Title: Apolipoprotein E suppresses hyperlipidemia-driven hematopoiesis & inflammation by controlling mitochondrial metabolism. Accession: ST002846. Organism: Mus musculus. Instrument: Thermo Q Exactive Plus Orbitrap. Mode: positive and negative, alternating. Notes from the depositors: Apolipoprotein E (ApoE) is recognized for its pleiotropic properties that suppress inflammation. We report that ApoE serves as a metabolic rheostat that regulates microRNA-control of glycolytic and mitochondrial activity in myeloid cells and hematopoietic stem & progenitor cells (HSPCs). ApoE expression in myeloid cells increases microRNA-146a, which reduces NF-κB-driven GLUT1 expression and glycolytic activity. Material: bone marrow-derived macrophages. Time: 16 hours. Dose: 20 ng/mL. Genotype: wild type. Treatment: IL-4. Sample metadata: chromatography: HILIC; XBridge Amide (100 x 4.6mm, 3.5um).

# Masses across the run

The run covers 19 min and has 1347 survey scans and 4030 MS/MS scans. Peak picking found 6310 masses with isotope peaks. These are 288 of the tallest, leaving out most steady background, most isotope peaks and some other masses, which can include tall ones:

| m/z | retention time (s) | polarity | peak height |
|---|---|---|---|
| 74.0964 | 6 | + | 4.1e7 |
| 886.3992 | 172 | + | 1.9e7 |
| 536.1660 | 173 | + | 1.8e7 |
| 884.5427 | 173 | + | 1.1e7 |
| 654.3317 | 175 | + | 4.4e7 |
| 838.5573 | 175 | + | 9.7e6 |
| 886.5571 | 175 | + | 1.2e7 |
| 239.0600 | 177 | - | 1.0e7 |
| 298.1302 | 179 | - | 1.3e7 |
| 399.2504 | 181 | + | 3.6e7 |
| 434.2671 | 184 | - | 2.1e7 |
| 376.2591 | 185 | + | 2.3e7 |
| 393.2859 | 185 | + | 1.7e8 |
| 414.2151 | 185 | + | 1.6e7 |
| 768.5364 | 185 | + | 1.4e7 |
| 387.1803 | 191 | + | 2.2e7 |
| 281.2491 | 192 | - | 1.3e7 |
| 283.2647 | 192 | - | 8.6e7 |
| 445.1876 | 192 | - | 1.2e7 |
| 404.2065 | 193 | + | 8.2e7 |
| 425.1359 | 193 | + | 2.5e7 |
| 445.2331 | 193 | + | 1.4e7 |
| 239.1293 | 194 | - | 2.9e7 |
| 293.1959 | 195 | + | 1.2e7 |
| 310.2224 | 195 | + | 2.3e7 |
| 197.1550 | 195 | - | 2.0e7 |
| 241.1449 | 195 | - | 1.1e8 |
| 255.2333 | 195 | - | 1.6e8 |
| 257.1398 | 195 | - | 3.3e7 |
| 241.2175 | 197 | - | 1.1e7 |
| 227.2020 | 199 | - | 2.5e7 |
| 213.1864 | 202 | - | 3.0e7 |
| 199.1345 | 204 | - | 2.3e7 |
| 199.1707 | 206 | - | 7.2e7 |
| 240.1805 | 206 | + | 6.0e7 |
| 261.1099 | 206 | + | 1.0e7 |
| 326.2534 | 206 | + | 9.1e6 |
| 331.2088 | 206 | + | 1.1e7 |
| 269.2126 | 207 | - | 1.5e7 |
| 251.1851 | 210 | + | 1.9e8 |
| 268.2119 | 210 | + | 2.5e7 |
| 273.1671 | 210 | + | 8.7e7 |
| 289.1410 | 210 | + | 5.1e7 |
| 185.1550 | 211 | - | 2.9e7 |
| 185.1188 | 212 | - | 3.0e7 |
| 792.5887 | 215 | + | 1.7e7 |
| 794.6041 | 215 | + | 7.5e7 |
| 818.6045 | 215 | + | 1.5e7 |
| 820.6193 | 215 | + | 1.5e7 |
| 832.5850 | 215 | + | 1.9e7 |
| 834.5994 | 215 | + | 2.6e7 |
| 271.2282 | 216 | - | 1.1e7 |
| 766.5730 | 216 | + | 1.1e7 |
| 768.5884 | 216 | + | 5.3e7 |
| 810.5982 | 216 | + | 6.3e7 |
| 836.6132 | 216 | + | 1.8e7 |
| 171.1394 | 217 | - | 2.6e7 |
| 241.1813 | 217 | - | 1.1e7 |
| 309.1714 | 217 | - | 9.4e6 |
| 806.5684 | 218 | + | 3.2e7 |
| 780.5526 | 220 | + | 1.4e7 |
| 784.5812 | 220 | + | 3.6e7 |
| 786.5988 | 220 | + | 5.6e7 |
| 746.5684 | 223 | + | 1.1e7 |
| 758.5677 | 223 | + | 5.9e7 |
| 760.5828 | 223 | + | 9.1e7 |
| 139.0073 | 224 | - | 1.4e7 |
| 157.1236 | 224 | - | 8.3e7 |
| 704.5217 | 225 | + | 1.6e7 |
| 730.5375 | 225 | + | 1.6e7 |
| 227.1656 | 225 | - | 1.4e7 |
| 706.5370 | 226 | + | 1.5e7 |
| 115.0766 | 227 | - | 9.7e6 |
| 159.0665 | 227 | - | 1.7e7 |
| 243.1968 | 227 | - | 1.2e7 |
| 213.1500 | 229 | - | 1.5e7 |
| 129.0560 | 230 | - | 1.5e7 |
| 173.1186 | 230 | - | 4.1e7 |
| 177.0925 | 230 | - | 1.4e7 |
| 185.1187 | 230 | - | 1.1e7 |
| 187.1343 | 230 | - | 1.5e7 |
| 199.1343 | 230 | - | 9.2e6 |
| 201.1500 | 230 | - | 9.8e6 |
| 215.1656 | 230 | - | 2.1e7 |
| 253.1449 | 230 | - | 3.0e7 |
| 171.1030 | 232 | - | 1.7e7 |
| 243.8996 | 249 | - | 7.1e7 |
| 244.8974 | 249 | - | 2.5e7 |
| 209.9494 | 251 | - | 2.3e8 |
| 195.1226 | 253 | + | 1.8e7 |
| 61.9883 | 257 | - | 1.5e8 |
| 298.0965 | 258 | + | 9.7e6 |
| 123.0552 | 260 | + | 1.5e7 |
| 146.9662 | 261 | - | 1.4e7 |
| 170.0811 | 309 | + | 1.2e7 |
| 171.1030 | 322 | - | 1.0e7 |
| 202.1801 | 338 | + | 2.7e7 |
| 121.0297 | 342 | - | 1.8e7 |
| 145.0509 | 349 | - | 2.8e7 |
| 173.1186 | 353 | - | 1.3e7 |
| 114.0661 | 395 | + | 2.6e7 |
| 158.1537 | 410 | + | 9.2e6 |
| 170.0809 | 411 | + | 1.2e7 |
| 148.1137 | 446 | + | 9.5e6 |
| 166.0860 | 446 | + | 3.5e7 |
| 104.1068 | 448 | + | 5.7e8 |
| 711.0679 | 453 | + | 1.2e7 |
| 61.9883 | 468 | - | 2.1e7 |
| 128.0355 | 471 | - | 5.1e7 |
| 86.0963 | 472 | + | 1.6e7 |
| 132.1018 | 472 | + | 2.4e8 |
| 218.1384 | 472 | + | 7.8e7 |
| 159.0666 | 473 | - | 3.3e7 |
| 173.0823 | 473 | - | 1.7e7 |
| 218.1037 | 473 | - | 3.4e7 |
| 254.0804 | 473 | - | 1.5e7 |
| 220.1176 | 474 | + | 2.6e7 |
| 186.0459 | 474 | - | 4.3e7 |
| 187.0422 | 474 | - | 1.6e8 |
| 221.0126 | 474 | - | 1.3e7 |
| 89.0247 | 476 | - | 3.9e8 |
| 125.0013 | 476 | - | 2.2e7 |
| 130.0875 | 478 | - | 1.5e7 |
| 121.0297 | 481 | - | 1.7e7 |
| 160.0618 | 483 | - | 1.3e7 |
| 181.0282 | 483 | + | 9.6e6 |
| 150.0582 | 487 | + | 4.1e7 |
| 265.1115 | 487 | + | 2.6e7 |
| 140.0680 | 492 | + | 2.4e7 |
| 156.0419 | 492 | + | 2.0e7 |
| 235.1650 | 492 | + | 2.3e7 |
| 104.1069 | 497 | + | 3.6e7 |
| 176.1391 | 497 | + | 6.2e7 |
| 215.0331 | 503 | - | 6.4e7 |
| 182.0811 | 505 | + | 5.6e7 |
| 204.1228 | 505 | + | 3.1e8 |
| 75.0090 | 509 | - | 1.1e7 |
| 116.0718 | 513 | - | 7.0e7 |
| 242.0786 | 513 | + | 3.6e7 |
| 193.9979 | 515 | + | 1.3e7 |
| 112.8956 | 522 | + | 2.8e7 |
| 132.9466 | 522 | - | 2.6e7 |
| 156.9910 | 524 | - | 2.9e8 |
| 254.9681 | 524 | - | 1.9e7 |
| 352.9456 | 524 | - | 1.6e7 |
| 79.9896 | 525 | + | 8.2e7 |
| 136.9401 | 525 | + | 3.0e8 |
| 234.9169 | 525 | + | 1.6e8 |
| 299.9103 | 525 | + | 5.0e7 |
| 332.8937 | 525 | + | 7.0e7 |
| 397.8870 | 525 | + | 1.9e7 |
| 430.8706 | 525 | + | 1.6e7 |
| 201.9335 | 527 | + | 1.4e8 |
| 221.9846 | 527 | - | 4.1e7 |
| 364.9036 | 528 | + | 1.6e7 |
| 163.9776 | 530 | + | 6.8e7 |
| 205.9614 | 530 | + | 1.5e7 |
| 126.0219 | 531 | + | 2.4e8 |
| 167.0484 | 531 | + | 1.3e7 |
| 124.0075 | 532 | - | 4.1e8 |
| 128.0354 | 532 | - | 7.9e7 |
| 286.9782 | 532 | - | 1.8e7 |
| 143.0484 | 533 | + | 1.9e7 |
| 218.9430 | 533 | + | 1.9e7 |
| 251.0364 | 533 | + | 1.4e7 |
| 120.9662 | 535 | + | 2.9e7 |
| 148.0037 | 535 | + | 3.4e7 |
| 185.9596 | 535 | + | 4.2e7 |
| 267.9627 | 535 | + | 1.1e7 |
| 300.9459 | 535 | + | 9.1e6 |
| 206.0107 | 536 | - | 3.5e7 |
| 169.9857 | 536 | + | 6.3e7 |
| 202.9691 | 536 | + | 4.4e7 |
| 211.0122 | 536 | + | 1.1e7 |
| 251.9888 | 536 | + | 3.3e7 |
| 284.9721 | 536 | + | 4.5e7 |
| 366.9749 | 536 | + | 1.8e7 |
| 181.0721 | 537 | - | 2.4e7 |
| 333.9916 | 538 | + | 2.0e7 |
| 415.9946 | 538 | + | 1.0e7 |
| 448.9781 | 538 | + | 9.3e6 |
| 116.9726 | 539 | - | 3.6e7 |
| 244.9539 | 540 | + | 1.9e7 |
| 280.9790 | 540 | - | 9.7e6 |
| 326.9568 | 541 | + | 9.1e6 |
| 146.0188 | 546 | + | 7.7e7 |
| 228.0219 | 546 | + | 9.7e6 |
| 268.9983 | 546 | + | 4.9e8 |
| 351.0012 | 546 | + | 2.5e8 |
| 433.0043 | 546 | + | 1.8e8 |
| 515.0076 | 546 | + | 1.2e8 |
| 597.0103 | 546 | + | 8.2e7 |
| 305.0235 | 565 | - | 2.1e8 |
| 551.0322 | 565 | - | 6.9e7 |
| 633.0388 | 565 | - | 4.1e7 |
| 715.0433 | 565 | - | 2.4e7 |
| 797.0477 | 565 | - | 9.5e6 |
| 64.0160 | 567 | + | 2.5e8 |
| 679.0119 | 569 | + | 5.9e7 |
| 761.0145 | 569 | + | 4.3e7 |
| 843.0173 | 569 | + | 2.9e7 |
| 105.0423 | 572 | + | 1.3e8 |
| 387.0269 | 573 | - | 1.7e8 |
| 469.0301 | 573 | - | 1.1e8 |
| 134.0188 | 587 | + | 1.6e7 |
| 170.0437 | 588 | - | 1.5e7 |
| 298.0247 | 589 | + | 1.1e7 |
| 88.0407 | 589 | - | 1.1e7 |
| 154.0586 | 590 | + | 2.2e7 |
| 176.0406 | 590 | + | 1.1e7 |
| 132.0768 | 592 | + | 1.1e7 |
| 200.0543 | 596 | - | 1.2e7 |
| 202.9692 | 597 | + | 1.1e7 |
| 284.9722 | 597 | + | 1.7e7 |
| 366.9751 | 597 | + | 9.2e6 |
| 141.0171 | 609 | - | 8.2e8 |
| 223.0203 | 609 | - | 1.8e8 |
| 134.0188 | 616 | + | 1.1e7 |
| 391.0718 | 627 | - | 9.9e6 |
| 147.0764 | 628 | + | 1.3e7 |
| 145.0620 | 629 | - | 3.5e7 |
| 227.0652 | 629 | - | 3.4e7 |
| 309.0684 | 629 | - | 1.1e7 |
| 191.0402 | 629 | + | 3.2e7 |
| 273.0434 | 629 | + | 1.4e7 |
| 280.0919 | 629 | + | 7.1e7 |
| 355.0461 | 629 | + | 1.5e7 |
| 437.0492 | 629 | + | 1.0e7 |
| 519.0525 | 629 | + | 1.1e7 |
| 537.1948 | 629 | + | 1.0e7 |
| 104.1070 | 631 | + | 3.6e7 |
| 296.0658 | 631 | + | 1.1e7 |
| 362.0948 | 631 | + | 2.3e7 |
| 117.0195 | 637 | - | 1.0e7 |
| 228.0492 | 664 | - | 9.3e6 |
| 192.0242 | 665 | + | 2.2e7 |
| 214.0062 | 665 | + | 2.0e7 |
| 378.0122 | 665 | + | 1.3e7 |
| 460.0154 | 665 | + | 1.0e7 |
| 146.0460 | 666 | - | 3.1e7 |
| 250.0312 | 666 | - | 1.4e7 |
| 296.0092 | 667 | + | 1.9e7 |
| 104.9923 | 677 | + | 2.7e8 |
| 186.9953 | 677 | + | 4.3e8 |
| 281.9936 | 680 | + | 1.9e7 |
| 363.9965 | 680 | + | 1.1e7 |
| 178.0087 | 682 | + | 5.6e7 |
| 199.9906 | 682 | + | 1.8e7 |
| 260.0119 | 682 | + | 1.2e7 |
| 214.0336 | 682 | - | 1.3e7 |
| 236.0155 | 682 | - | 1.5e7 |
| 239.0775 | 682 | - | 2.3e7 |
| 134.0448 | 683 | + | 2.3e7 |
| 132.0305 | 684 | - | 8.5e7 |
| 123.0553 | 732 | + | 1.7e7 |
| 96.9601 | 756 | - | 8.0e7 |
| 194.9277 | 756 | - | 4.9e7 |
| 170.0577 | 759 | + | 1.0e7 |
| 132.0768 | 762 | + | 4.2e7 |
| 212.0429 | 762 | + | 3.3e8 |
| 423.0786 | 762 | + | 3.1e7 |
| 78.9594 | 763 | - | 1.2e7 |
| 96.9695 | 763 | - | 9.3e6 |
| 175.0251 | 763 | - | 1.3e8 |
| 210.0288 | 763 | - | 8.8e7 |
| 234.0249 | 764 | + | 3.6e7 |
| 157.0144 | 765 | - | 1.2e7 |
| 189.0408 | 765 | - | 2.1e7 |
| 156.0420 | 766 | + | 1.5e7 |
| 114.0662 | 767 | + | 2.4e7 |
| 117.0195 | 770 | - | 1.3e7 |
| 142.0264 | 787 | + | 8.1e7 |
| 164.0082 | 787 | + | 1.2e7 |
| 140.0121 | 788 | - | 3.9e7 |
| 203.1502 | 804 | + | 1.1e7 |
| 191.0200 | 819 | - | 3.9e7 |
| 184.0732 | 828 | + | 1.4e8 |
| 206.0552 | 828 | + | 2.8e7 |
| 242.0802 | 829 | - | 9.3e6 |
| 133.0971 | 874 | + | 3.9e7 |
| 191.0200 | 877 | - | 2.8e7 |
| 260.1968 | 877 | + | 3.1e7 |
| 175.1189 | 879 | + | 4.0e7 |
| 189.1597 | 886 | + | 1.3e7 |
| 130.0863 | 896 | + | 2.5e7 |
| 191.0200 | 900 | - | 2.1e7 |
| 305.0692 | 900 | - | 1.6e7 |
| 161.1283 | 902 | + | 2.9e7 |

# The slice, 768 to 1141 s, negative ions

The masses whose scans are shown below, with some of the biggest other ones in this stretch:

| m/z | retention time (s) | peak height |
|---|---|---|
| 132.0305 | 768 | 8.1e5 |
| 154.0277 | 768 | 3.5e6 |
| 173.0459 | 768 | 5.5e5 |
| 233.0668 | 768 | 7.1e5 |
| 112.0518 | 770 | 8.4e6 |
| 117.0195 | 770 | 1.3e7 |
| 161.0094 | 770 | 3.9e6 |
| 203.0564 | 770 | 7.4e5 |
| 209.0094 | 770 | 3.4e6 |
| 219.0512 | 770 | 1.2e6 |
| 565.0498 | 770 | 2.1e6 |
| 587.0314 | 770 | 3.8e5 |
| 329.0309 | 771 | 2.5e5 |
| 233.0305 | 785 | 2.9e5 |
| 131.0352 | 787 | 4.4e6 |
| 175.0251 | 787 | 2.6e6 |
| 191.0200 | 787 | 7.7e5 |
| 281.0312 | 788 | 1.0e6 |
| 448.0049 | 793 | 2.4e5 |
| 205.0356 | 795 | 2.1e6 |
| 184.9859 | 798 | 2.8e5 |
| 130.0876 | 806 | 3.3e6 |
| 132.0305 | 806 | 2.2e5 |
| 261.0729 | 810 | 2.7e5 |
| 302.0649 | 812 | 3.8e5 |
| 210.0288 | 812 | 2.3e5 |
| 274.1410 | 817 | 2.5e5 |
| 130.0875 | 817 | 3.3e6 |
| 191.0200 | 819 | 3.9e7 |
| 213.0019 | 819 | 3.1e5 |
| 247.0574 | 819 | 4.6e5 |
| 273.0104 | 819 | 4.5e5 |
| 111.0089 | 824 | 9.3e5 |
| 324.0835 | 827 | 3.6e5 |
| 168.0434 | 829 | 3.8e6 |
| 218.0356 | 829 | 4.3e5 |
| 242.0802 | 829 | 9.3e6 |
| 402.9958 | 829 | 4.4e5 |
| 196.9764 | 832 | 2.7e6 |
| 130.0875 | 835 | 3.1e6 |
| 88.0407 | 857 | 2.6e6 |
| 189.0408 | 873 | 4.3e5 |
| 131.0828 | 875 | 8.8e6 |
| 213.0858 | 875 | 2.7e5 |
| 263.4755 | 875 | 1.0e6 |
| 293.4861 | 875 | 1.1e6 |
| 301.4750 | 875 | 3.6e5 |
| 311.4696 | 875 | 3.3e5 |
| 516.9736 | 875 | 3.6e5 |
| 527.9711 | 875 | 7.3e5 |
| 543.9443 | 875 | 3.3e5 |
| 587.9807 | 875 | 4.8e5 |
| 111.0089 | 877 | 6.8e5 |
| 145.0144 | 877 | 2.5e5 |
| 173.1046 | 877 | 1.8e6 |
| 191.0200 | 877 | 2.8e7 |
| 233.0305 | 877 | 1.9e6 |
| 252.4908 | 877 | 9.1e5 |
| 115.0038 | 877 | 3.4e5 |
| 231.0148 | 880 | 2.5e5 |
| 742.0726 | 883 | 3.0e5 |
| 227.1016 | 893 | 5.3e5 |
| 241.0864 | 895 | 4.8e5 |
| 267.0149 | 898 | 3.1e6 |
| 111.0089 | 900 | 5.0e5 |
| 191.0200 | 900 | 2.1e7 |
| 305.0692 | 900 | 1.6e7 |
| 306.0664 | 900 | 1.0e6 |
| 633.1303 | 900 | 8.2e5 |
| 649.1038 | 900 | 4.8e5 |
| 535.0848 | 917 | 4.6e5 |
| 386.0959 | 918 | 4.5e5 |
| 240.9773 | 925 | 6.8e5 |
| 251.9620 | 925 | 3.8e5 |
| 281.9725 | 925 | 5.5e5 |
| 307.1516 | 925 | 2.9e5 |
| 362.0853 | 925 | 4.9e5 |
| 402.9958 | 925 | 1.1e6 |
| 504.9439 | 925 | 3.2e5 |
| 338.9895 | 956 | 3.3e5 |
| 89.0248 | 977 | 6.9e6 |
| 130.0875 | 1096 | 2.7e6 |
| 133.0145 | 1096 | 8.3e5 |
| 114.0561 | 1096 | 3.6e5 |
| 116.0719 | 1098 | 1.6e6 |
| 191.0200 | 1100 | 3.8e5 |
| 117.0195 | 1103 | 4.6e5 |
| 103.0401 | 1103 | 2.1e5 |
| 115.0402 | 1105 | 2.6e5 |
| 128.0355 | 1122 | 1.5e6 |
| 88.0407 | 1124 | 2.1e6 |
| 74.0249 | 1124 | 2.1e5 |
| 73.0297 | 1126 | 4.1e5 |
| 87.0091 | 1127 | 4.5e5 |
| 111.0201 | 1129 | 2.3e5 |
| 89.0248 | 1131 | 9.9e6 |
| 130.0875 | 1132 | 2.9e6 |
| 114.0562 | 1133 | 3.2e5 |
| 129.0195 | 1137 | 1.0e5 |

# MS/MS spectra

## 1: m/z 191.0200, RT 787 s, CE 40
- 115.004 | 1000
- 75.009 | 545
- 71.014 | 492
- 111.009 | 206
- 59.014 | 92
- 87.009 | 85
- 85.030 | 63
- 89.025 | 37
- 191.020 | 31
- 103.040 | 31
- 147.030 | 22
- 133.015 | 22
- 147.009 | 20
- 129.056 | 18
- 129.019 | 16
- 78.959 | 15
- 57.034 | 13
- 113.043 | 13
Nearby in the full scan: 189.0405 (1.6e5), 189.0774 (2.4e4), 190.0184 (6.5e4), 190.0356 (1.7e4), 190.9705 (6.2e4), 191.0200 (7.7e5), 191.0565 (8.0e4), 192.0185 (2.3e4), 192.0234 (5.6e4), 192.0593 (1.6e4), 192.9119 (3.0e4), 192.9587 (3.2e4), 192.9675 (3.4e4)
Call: Ion formula C6H7O7-; adduct and structure open. Confidence 1.00.
Peak assignments: m/z 59.014 C2H3O2-; m/z 71.014 C3H3O2-; m/z 75.009 C2H3O3-; m/z 85.030 C4H5O2-; m/z 87.009 C3H3O3-; m/z 111.009 C5H3O3- loss of CH4O4; m/z 115.004 C4H3O4- loss of C2H4O3; m/z 191.020 precursor

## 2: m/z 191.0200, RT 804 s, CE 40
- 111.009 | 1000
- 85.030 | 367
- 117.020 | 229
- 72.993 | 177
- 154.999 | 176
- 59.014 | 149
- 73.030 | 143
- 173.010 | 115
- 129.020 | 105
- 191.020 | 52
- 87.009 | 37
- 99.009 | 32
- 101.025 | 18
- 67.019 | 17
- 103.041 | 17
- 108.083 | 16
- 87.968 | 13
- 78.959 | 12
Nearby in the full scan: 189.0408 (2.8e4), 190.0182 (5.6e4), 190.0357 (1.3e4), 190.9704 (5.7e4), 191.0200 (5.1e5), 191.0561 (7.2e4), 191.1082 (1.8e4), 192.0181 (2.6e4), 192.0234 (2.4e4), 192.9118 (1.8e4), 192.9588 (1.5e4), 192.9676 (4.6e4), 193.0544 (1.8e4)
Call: [M-H]- of C6H8O7; best candidate, uncertain: Citric acid, O=C(O)CC(O)(CC(=O)O)C(=O)O. Confidence 0.58. Class: Carboxylic acids and derivatives.
Peak assignments: m/z 59.014 C2H3O2-; m/z 72.993 C2HO3-; m/z 73.030 C3H5O2-; m/z 85.030 C4H5O2-; m/z 111.009 C5H3O3- loss of CH4O4; m/z 117.020 C4H5O4- loss of C2H2O3; m/z 129.020 C5H5O4- loss of CH2O3; m/z 173.010 C6H5O6- loss of H2O; m/z 191.020 precursor
Ranked candidates for C6H8O7 [M-H]-: Citric acid, O=C(O)CC(O)(CC(=O)O)C(=O)O 58%; other 42%

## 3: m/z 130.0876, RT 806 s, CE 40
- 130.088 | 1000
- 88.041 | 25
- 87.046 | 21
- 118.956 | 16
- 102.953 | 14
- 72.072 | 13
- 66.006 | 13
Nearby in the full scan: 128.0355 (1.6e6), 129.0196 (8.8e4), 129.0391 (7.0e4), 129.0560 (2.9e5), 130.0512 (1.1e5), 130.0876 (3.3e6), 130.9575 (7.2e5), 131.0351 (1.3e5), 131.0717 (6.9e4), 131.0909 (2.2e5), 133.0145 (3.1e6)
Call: Ion formula C6H12NO2-; adduct and structure open.

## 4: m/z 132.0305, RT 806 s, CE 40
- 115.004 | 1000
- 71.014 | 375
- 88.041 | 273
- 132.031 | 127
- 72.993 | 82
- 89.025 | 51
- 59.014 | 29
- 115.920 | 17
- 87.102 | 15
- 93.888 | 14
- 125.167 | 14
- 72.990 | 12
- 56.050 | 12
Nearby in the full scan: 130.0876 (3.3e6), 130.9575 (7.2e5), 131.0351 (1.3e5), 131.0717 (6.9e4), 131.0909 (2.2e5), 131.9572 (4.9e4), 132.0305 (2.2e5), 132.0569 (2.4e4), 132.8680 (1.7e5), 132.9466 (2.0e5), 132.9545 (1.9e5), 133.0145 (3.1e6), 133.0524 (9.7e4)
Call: [M-H]- of C4H7NO4; a weak lead is Aspartic acid, NC(CC(=O)O)C(=O)O or something close to it. Confidence 0.59.
Peak assignments: m/z 71.014 C3H3O2- loss of CH3NO2; m/z 72.993 C2HO3- loss of C2H5NO; m/z 88.041 C3H6NO2- loss of CO2; m/z 89.025 C3H5O3- loss of HNCO; m/z 115.004 C4H3O4- loss of NH3; m/z 132.031 precursor
Ranked candidates for C4H7NO4 [M-H]-: Aspartic acid, NC(CC(=O)O)C(=O)O 48%; 4-amino-2-hydroxy-4-oxobutanoic acid, NC(=O)CC(O)C(=O)O 9%; other 43%

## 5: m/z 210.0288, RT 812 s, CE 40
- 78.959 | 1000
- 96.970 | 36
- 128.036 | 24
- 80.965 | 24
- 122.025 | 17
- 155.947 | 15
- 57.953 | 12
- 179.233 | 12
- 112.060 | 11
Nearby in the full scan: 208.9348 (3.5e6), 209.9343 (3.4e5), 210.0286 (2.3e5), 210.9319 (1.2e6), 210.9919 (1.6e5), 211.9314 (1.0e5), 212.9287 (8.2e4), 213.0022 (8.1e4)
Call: Likely Phosphocreatine, CN(CC(=O)O)C(=N)NP(=O)(O)O (C4H10N3O5P, [M-H]-). Confidence 0.74. Class: Carboxylic acids and derivatives. The spectrum may be mixed.
Peak assignments: m/z 78.959 O3P- metaphosphate
Ranked candidates for C4H10N3O5P [M-H]-: Phosphocreatine, CN(CC(=O)O)C(=N)NP(=O)(O)O 74%; other 26%

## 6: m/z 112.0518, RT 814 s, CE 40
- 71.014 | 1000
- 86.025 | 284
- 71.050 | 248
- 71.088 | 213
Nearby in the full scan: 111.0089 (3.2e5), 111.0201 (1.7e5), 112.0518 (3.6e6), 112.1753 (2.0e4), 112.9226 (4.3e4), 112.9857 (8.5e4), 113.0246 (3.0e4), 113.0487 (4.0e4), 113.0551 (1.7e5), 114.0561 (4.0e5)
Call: Ion formula probably C4H6N3O-. Much of the strong signal is not assigned to this ion.

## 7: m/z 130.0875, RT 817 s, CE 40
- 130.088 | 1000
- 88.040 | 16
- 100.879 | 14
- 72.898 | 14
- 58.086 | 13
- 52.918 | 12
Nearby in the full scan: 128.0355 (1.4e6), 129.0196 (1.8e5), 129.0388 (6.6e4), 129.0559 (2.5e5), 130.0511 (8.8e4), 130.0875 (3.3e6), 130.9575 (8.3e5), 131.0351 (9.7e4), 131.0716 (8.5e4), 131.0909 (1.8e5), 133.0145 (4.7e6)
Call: Ion formula C6H12NO2-; adduct and structure open.

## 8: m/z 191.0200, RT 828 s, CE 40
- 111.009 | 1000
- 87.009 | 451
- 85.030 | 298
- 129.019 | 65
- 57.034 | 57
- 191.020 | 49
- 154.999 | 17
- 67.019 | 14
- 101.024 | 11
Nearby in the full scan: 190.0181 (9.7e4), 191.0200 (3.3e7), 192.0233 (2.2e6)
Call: [M-H]- of Citric acid (C6H8O7); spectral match. O=C(O)CC(O)(CC(=O)O)C(=O)O. Class: Organic acids and derivatives / Carboxylic acids and derivatives.
Peak assignments: m/z 57.034 C3H5O-; m/z 85.030 C4H5O2-; m/z 87.009 C3H3O3-; m/z 111.009 C5H3O3- loss of CH4O4; m/z 129.019 C5H5O4- loss of CH2O3; m/z 191.020 precursor

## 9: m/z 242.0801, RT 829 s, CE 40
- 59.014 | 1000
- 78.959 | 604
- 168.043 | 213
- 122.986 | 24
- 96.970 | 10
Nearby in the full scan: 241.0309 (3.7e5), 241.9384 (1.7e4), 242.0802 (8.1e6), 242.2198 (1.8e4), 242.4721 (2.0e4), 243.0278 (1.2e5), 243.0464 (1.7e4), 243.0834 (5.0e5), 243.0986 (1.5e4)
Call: Ion formula C7H17NO6P-; adduct and structure open. Confidence 0.95.
Peak assignments: m/z 59.014 C2H3O2-; m/z 78.959 O3P-; m/z 168.043 C4H11NO4P- loss of C3H6O2

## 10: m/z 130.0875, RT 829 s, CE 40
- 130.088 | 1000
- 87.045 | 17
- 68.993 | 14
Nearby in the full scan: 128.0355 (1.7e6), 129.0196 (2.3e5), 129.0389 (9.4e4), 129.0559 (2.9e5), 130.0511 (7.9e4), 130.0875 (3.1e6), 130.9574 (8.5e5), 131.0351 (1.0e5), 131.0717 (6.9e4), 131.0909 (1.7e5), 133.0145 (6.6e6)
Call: Ion formula C6H12NO2-; adduct and structure open. This scan alone may not settle the call. Confidence 0.96.
Peak assignments: m/z 87.045 C4H7O2- loss of C2H5N; m/z 130.088 precursor

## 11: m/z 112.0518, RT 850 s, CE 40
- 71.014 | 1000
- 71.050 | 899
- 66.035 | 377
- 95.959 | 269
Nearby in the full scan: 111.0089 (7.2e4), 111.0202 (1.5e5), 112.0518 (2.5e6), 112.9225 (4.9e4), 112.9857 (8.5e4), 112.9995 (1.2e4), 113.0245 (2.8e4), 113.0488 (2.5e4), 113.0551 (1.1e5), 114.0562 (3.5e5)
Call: Ion formula C4H6N3O-; adduct and structure open. This scan alone may not settle the call.

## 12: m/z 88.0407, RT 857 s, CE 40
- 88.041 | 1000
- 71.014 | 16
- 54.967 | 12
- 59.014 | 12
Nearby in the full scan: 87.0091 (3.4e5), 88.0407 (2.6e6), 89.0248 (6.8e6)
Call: C3H6NO2-; most likely C3H7NO2 as [M-H]-. No structure assigned. Confidence 0.96.
Peak assignments: m/z 59.014 C2H3O2- loss of CH3N; m/z 71.014 C3H3O2- loss of NH3; m/z 88.041 precursor
Ranked candidates for C3H7NO2 [M-H]-: beta-Alanine, NCCC(=O)O 11%; other 89%

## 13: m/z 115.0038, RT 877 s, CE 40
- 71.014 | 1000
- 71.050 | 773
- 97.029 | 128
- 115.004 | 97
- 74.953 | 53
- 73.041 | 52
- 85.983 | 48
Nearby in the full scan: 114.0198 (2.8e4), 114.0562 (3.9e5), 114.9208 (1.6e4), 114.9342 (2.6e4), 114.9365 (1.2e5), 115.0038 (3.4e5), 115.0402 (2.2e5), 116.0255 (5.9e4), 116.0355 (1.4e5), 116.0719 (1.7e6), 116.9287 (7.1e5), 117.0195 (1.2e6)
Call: C4H3O4-; most likely C4H4O4 as [M-H]-. No structure assigned. Confidence 0.95.
Peak assignments: m/z 71.014 C3H3O2- loss of CO2; m/z 115.004 precursor
Ranked candidates for C4H4O4 [M-H]-: Fumaric acid, O=C(O)C=CC(=O)O 10%; 3-hydroxy-4-oxobut-2-enoic acid, O=CC(O)=CC(=O)O 5%; O=CC=C(O)C(=O)O (in silico) 5%; other 80%

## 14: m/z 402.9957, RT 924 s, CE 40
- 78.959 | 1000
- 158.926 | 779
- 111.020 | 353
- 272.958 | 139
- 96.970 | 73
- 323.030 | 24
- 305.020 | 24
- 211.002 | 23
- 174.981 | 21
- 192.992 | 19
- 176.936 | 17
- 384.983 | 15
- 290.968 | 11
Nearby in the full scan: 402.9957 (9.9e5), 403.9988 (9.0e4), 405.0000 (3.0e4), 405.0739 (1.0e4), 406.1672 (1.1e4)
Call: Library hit: Uridine 5'-diphosphate; C9H14N2O12P2; [M-H]-; c1(O)ccn(C2OC(COP(=O)(O)OP(=O)(O)O)C(O)C2O)c(=O)n1. Class: Nucleosides, nucleotides, and analogues > Pyrimidine nucleotides.
Peak assignments: m/z 78.959 O3P- metaphosphate; m/z 96.970 H2O4P- dihydrogen phosphate; m/z 111.020 C4H3N2O2- (*n1ccc(O)nc1=O); m/z 174.981 C5H4O5P-; m/z 192.992 C5H6O6P-; m/z 211.002 C5H8O7P-; m/z 272.958 C5H7O9P2-; m/z 290.968 C5H9O10P2- (*C1OC(COP(=O)(O)OP(=O)(O)O)C(O)C1O); m/z 305.020 C9H10N2O8P- (*P(=O)(O)OCC1OC(n2ccc(O)nc2=O)C(O)C1O); m/z 323.030 C9H12N2O9P- (*OP(=O)(O)OCC1OC(n2ccc(O)nc2=O)C(O)C1O); m/z 384.983 C9H11N2O11P2- loss of H2O

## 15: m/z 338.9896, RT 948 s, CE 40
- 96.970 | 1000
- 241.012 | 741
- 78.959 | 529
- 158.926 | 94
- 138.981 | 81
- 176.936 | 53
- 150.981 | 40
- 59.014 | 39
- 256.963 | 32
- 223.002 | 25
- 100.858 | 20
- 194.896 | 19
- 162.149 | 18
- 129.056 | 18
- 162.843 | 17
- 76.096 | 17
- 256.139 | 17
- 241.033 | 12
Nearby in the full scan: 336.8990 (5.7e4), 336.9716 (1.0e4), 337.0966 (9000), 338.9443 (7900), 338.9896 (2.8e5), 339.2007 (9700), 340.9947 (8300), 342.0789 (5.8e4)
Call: Ion formula C6H13O12P2-; adduct and structure open. Confidence 1.00. Class: Organooxygen compounds.
Peak assignments: m/z 78.959 O3P-; m/z 96.970 H2O4P-; m/z 138.981 C2H4O5P-; m/z 150.981 C3H4O5P-; m/z 241.012 C6H10O8P- loss of H3PO4

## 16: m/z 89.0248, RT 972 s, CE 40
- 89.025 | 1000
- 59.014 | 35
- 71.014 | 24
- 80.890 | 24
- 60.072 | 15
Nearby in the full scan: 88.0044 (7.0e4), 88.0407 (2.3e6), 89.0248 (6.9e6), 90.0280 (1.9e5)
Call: C3H5O3-; most likely C3H6O3 as [M-H]-. No structure assigned. Confidence 0.98.
Peak assignments: m/z 59.014 C2H3O2- loss of CH2O; m/z 71.014 C3H3O2- loss of H2O; m/z 89.025 precursor
Ranked candidates for C3H6O3 [M-H]-: Glyceraldehyde, O=CC(O)CO 17%; 3-hydroxypropionic acid, O=C(O)CCO 8%; Lactic acid, CC(O)C(=O)O 5%; 3-(hydroxymethyl)oxiran-2-ol, OCC1OC1O 4%; other 66%

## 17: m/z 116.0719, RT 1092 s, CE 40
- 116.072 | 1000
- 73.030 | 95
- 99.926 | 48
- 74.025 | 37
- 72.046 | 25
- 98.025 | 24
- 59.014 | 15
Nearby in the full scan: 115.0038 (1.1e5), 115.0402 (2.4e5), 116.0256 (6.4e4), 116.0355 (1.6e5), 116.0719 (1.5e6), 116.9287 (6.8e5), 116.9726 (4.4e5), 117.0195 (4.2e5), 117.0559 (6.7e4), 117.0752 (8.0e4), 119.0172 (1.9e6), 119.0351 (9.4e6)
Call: Ion formula C5H10NO2-; adduct and structure open. Confidence 1.00. Class: Carboxylic acids and derivatives.
Peak assignments: m/z 59.014 C2H3O2- loss of C3H7N; m/z 72.046 C3H6NO- loss of C2H4O; m/z 73.030 C3H5O2- loss of C2H5N; m/z 74.025 C2H4NO2- loss of C3H6; m/z 116.072 precursor

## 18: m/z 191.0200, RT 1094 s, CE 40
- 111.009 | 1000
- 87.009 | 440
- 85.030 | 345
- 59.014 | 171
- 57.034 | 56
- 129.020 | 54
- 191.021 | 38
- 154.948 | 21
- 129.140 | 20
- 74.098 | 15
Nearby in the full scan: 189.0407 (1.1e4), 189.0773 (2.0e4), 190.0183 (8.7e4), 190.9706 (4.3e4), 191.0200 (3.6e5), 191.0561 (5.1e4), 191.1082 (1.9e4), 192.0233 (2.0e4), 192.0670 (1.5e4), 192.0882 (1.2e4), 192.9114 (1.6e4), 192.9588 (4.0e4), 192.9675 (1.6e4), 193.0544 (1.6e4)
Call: Neutral formula C6H8O7 ([M-H]-); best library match Citric acid, SMILES O=C(O)CC(O)(CC(=O)O)C(=O)O. Class: Organic acids and derivatives > Carboxylic acids and derivatives.
Peak assignments: m/z 57.034 C3H5O-; m/z 59.014 C2H3O2- acetate or sugar cross-ring ion; m/z 85.030 C4H5O2-; m/z 87.009 C3H3O3-; m/z 111.009 C5H3O3- loss of CH4O4; m/z 129.020 C5H5O4- loss of CH2O3; m/z 191.021 precursor

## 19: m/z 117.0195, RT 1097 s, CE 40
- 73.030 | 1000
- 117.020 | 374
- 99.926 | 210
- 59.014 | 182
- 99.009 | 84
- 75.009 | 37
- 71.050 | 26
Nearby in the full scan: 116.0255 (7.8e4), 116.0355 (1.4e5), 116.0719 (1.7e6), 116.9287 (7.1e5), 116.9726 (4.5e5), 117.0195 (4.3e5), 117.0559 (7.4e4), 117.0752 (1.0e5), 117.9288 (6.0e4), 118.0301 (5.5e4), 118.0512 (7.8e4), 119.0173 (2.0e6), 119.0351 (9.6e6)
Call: Ion formula C4H5O4-; adduct and structure open. Confidence 1.00.
Peak assignments: m/z 59.014 C2H3O2- loss of C2H2O2; m/z 73.030 C3H5O2- loss of CO2; m/z 99.009 C4H3O3- loss of H2O; m/z 117.020 precursor

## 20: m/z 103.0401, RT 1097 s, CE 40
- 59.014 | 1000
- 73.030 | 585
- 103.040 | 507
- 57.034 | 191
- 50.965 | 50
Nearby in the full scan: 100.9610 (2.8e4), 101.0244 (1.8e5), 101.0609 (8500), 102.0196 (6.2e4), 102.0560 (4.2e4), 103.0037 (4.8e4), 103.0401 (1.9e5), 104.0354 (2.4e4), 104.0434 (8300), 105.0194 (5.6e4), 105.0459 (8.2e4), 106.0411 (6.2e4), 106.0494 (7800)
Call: Ion formula C4H7O3-; adduct and structure open. Confidence 1.00. Class: Organooxygen compounds.
Peak assignments: m/z 57.034 C3H5O- loss of CH2O2; m/z 59.014 C2H3O2- loss of C2H4O; m/z 73.030 C3H5O2- loss of CH2O; m/z 103.040 precursor

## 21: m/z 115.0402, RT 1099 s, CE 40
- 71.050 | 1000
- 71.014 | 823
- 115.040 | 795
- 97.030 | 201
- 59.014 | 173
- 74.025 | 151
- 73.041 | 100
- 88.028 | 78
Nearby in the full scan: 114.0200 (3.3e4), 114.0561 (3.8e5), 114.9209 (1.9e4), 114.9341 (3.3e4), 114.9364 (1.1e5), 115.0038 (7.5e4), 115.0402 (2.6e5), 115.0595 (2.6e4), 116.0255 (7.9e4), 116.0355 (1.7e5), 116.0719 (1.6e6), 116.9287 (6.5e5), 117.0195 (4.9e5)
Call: Ion formula C5H7O3-; adduct and structure open. Confidence 1.00.
Peak assignments: m/z 59.014 C2H3O2- loss of C3H4O; m/z 71.014 C3H3O2- loss of C2H4O; m/z 71.050 C4H7O- loss of CO2; m/z 97.030 C5H5O2- loss of H2O; m/z 115.040 precursor

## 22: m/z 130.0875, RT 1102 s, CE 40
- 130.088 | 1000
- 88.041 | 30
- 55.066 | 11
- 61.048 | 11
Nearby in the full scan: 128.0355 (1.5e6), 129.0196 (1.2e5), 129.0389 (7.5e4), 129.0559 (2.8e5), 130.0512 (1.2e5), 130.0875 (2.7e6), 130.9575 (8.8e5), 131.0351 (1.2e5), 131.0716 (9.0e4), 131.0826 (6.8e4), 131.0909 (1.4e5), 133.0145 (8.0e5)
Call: Ion formula C6H12NO2-; adduct and structure open. Confidence 0.97.
Peak assignments: m/z 88.041 C3H6NO2- loss of C3H6; m/z 130.088 precursor

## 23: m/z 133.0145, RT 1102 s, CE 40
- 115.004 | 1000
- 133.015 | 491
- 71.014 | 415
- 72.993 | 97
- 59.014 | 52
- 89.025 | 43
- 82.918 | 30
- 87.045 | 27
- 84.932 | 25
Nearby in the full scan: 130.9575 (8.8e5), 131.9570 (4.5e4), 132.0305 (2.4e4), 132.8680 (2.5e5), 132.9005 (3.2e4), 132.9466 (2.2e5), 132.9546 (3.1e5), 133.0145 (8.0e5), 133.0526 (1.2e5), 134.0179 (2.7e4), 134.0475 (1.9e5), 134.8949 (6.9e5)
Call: Ion formula C4H5O5-; adduct and structure open. Confidence 1.00. Class: Hydroxy acids and derivatives.
Peak assignments: m/z 59.014 C2H3O2- loss of C2H2O3; m/z 71.014 C3H3O2- loss of CH2O3; m/z 72.993 C2HO3- loss of C2H4O2; m/z 89.025 C3H5O3- loss of CO2; m/z 115.004 C4H3O4- loss of H2O; m/z 133.015 precursor

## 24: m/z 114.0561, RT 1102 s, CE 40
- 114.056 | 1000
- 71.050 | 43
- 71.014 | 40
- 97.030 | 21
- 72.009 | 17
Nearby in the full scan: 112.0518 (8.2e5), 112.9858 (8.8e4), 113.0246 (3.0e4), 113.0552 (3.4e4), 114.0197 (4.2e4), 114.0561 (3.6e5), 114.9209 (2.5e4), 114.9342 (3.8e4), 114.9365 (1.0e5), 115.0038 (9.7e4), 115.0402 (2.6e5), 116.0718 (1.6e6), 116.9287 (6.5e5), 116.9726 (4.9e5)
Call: C5H8NO2-; most likely C5H9NO2 as [M-H]-. No structure assigned. Confidence 0.95.
Peak assignments: m/z 71.014 C3H3O2- loss of C2H5N; m/z 71.050 C4H7O- loss of HNCO; m/z 72.009 C2H2NO2- loss of C3H6; m/z 97.030 C5H5O2- loss of NH3; m/z 114.056 precursor

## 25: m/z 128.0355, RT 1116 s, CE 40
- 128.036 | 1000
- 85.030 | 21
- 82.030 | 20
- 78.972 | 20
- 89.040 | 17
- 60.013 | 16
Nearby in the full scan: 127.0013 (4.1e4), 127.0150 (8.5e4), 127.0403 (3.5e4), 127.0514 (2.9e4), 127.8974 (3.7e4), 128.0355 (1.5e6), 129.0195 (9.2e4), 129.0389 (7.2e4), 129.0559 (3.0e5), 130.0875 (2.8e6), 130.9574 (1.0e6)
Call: Ion formula C5H6NO3-; adduct and structure open.

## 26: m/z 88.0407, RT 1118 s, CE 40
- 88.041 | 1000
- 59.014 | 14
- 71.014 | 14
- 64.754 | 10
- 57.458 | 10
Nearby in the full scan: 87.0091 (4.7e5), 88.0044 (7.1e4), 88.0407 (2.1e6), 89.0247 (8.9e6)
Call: [M-H]- of C3H7NO2; a weak lead is Alanine, CC(N)C(=O)O or something close to it. Confidence 0.53. Class: Carboxylic acids and derivatives.
Peak assignments: m/z 59.014 C2H3O2- loss of CH3N; m/z 71.014 C3H3O2- loss of NH3; m/z 88.041 precursor
Ranked candidates for C3H7NO2 [M-H]-: Alanine, CC(N)C(=O)O 21%; beta-Alanine, NCCC(=O)O 6%; other 73%

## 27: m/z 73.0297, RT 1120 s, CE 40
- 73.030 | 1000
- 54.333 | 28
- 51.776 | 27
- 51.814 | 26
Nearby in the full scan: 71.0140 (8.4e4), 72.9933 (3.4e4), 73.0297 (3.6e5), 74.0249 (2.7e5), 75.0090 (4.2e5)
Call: Ion formula C3H5O2-; adduct and structure open. Possibly formed in the source.

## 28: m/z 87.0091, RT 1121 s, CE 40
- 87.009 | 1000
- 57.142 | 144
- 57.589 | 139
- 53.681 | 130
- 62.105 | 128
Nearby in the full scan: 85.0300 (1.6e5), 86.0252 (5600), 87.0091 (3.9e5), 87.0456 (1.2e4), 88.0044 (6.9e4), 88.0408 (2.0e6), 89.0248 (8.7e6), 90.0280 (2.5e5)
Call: Ion formula probably C3H3O3-. This scan alone may not settle the call.

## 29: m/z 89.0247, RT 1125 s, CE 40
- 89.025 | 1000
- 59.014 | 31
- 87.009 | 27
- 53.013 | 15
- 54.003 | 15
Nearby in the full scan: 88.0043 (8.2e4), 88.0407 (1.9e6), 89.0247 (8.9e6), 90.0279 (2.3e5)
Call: Ion formula probably C3H5O3-.

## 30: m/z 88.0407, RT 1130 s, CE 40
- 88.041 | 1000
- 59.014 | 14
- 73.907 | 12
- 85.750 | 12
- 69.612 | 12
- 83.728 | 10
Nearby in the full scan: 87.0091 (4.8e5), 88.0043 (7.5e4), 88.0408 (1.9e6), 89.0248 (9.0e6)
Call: Ion formula probably C3H6NO2-. Possibly formed in the source.

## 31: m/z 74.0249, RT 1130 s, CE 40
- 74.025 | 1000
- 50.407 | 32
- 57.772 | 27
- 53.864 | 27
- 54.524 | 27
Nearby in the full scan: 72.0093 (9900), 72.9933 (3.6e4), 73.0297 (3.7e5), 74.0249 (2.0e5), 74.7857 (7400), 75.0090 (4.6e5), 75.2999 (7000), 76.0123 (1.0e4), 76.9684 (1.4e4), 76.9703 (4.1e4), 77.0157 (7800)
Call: Ion formula C2H4NO2-; adduct and structure open. This scan alone may not settle the call.

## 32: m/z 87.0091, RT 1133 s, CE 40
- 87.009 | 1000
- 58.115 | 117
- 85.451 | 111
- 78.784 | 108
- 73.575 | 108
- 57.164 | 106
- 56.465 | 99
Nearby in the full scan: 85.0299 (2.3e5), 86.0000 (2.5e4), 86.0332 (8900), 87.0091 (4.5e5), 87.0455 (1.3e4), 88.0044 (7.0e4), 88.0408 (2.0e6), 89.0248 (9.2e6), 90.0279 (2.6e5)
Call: Ion formula C3H3O3-; adduct and structure open. This scan alone may not settle the call.

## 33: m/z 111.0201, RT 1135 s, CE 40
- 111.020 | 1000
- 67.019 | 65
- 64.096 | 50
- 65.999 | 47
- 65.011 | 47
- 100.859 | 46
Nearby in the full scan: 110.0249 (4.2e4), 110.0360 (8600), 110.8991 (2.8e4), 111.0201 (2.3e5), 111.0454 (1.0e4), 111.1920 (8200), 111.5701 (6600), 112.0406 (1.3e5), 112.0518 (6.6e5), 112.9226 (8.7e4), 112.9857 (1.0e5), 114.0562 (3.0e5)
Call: Ion formula C4H3N2O2-; adduct and structure open.

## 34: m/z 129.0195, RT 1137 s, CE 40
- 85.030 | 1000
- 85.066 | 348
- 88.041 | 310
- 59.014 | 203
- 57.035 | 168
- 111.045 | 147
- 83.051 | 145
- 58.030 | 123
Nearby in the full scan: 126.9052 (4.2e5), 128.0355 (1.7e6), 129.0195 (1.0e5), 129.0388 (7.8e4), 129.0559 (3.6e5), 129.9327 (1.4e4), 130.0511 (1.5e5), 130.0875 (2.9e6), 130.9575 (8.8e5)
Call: C5H5O4-; most likely C5H6O4 as [M-H]-. No structure assigned. Confidence 0.87. The spectrum may be mixed.
Peak assignments: m/z 57.035 C3H5O- loss of C2O3; m/z 59.014 C2H3O2- loss of C3H2O2; m/z 85.030 C4H5O2- loss of CO2
Ranked candidates for C5H6O4 [M-H]-: O=C1CCC(C(=O)O)O1 6%; Itaconic acid, C=C(CC(=O)O)C(=O)O 5%; other 89%

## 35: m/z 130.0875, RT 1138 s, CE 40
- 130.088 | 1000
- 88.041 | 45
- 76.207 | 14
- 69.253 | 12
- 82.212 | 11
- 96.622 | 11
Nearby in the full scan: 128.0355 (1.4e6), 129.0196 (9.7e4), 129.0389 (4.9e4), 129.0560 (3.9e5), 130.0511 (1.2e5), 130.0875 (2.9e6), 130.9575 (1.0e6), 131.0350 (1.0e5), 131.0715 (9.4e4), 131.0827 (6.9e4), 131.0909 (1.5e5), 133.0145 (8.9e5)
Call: Ion formula C6H12NO2-; adduct and structure open. This scan alone may not settle the call.

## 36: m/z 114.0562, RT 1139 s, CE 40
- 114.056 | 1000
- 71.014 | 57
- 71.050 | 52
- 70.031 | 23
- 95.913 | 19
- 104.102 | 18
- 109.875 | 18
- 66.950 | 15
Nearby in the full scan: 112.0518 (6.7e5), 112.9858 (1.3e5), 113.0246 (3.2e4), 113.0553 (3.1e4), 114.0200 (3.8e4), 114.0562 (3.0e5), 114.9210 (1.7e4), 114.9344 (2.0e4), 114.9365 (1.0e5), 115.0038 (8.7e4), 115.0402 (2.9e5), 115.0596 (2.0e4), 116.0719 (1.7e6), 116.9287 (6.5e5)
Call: C5H8NO2-; most likely C5H9NO2 as [M-H]-. No structure assigned. Confidence 0.80.
Peak assignments: m/z 70.031 C3H4NO- loss of C2H4O; m/z 71.014 C3H3O2- loss of C2H5N; m/z 71.050 C4H7O- loss of HNCO; m/z 114.056 precursor

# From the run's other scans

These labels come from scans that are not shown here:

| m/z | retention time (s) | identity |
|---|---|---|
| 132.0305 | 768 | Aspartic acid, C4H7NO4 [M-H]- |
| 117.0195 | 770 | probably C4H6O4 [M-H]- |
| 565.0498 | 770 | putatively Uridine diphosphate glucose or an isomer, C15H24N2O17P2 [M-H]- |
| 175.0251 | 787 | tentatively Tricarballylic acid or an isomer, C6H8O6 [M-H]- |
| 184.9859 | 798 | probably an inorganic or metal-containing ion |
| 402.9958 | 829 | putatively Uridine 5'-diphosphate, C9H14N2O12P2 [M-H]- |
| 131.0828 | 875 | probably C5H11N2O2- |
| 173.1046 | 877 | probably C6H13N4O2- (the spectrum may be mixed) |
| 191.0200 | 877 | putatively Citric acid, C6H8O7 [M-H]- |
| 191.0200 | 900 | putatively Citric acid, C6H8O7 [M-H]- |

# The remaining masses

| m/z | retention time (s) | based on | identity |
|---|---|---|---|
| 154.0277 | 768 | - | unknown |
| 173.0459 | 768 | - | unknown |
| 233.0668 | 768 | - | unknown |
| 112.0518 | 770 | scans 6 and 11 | tentatively C4H6N3O- (the spectrum may be mixed) |
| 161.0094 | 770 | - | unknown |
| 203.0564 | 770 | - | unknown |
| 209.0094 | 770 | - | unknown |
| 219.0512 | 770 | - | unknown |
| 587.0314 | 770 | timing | probably [M+Na-2H]- of the molecule that gives 565.0498 (putatively Uridine diphosphate glucose or an isomer) |
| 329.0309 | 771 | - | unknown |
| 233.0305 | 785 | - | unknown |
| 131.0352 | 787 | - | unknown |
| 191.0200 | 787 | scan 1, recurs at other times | C6H7O7- (perhaps background, or a peak's tail) |
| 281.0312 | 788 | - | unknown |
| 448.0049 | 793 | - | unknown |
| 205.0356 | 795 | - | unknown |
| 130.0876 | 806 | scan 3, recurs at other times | probably C6H12NO2- (perhaps background, or a peak's tail) |
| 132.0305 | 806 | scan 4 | tentatively Aspartic acid or an isomer, C4H7NO4 [M-H]- |
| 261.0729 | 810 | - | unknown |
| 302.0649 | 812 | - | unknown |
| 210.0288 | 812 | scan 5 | likely Phosphocreatine, C4H10N3O5P [M-H]- (the spectrum may be mixed) |
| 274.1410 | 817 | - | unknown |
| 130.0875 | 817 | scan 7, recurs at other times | probably C6H12NO2- (perhaps background, or a peak's tail) |
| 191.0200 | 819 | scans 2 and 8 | putatively Citric acid, C6H8O7 [M-H]- |
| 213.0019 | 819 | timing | probably [M+Na-2H]- of the molecule that gives 191.0200 (putatively Citric acid) |
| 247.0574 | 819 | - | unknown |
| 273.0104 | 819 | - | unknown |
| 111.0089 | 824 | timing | probably an in-source fragment of the molecule that gives 191.0200 (putatively Citric acid) |
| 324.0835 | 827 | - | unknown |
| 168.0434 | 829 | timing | probably an in-source fragment of the molecule that gives 242.0802 (C7H17NO6P-) |
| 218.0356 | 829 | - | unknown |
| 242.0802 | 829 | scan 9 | C7H17NO6P- |
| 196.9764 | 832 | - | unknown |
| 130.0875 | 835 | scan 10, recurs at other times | probably C6H12NO2- (perhaps background, or a peak's tail) |
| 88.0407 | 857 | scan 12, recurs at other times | probably C3H7NO2 [M-H]- (perhaps background, or a peak's tail) |
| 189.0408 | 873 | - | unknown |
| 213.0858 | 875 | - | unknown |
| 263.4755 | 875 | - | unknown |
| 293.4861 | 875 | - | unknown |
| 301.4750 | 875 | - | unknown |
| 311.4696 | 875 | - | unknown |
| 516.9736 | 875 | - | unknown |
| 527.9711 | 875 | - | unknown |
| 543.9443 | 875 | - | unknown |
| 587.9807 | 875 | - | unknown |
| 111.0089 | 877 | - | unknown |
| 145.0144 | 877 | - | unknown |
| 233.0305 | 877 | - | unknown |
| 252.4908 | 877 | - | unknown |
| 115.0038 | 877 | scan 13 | probably C4H4O4 [M-H]- |
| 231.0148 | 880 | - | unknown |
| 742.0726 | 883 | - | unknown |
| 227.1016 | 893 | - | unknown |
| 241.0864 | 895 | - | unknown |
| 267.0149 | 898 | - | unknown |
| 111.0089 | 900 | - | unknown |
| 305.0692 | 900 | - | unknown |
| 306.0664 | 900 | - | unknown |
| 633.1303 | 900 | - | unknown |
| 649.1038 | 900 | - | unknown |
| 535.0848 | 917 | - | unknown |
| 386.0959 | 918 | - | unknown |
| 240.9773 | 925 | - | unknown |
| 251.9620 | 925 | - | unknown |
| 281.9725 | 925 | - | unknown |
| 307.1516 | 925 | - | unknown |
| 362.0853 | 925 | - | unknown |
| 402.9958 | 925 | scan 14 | putatively Uridine 5'-diphosphate, C9H14N2O12P2 [M-H]- |
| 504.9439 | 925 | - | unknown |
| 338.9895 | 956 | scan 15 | C6H13O12P2- |
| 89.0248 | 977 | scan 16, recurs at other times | probably C3H6O3 [M-H]- (perhaps background, or a peak's tail) |
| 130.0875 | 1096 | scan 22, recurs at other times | C6H12NO2- (perhaps background, or a peak's tail) |
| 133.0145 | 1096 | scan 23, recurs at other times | C4H5O5- (perhaps background, or a peak's tail) |
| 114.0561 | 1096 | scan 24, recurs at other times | probably C5H9NO2 [M-H]- (perhaps background, or a peak's tail) |
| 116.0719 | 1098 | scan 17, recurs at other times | C5H10NO2- (perhaps background, or a peak's tail) |
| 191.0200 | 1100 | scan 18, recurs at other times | putatively Citric acid, C6H8O7 [M-H]- (perhaps background, or a peak's tail) |
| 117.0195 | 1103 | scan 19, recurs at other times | C4H5O4- (perhaps background, or a peak's tail) |
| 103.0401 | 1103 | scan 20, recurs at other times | C4H7O3- (perhaps background, or a peak's tail) |
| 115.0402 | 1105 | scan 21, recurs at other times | C5H7O3- (perhaps background, or a peak's tail) |
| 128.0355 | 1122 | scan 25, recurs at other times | probably C5H6NO3- (perhaps background, or a peak's tail) |
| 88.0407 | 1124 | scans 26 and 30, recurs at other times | tentatively Alanine or an isomer, C3H7NO2 [M-H]- (perhaps background, or a peak's tail) |
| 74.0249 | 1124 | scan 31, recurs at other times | probably C2H4NO2- (perhaps background, or a peak's tail) |
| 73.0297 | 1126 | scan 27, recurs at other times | probably C3H5O2- (perhaps background, or a peak's tail) |
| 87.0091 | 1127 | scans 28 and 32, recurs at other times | tentatively C3H3O3- (perhaps background, or a peak's tail) |
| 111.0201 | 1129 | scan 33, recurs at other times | probably C4H3N2O2- (perhaps background, or a peak's tail) |
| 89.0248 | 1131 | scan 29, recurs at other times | tentatively C3H5O3- (perhaps background, or a peak's tail) |
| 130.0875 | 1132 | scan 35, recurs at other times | probably C6H12NO2- (perhaps background, or a peak's tail) |
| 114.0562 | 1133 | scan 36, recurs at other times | probably C5H9NO2 [M-H]- (perhaps background, or a peak's tail) |
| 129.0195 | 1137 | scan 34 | probably C5H6O4 [M-H]- (the spectrum may be mixed) |

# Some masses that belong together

- At 770 s, 2 masses probably come from one molecule, putatively Uridine diphosphate glucose or an isomer (C15H24N2O17P2): 565.0498 [M-H]- and 587.0314 [M+Na-2H]-.
- At 819 s, 3 masses probably come from one molecule, putatively Citric acid (C6H8O7): 191.0200 [M-H]-, 213.0019 [M+Na-2H]- and 111.0089 fragment.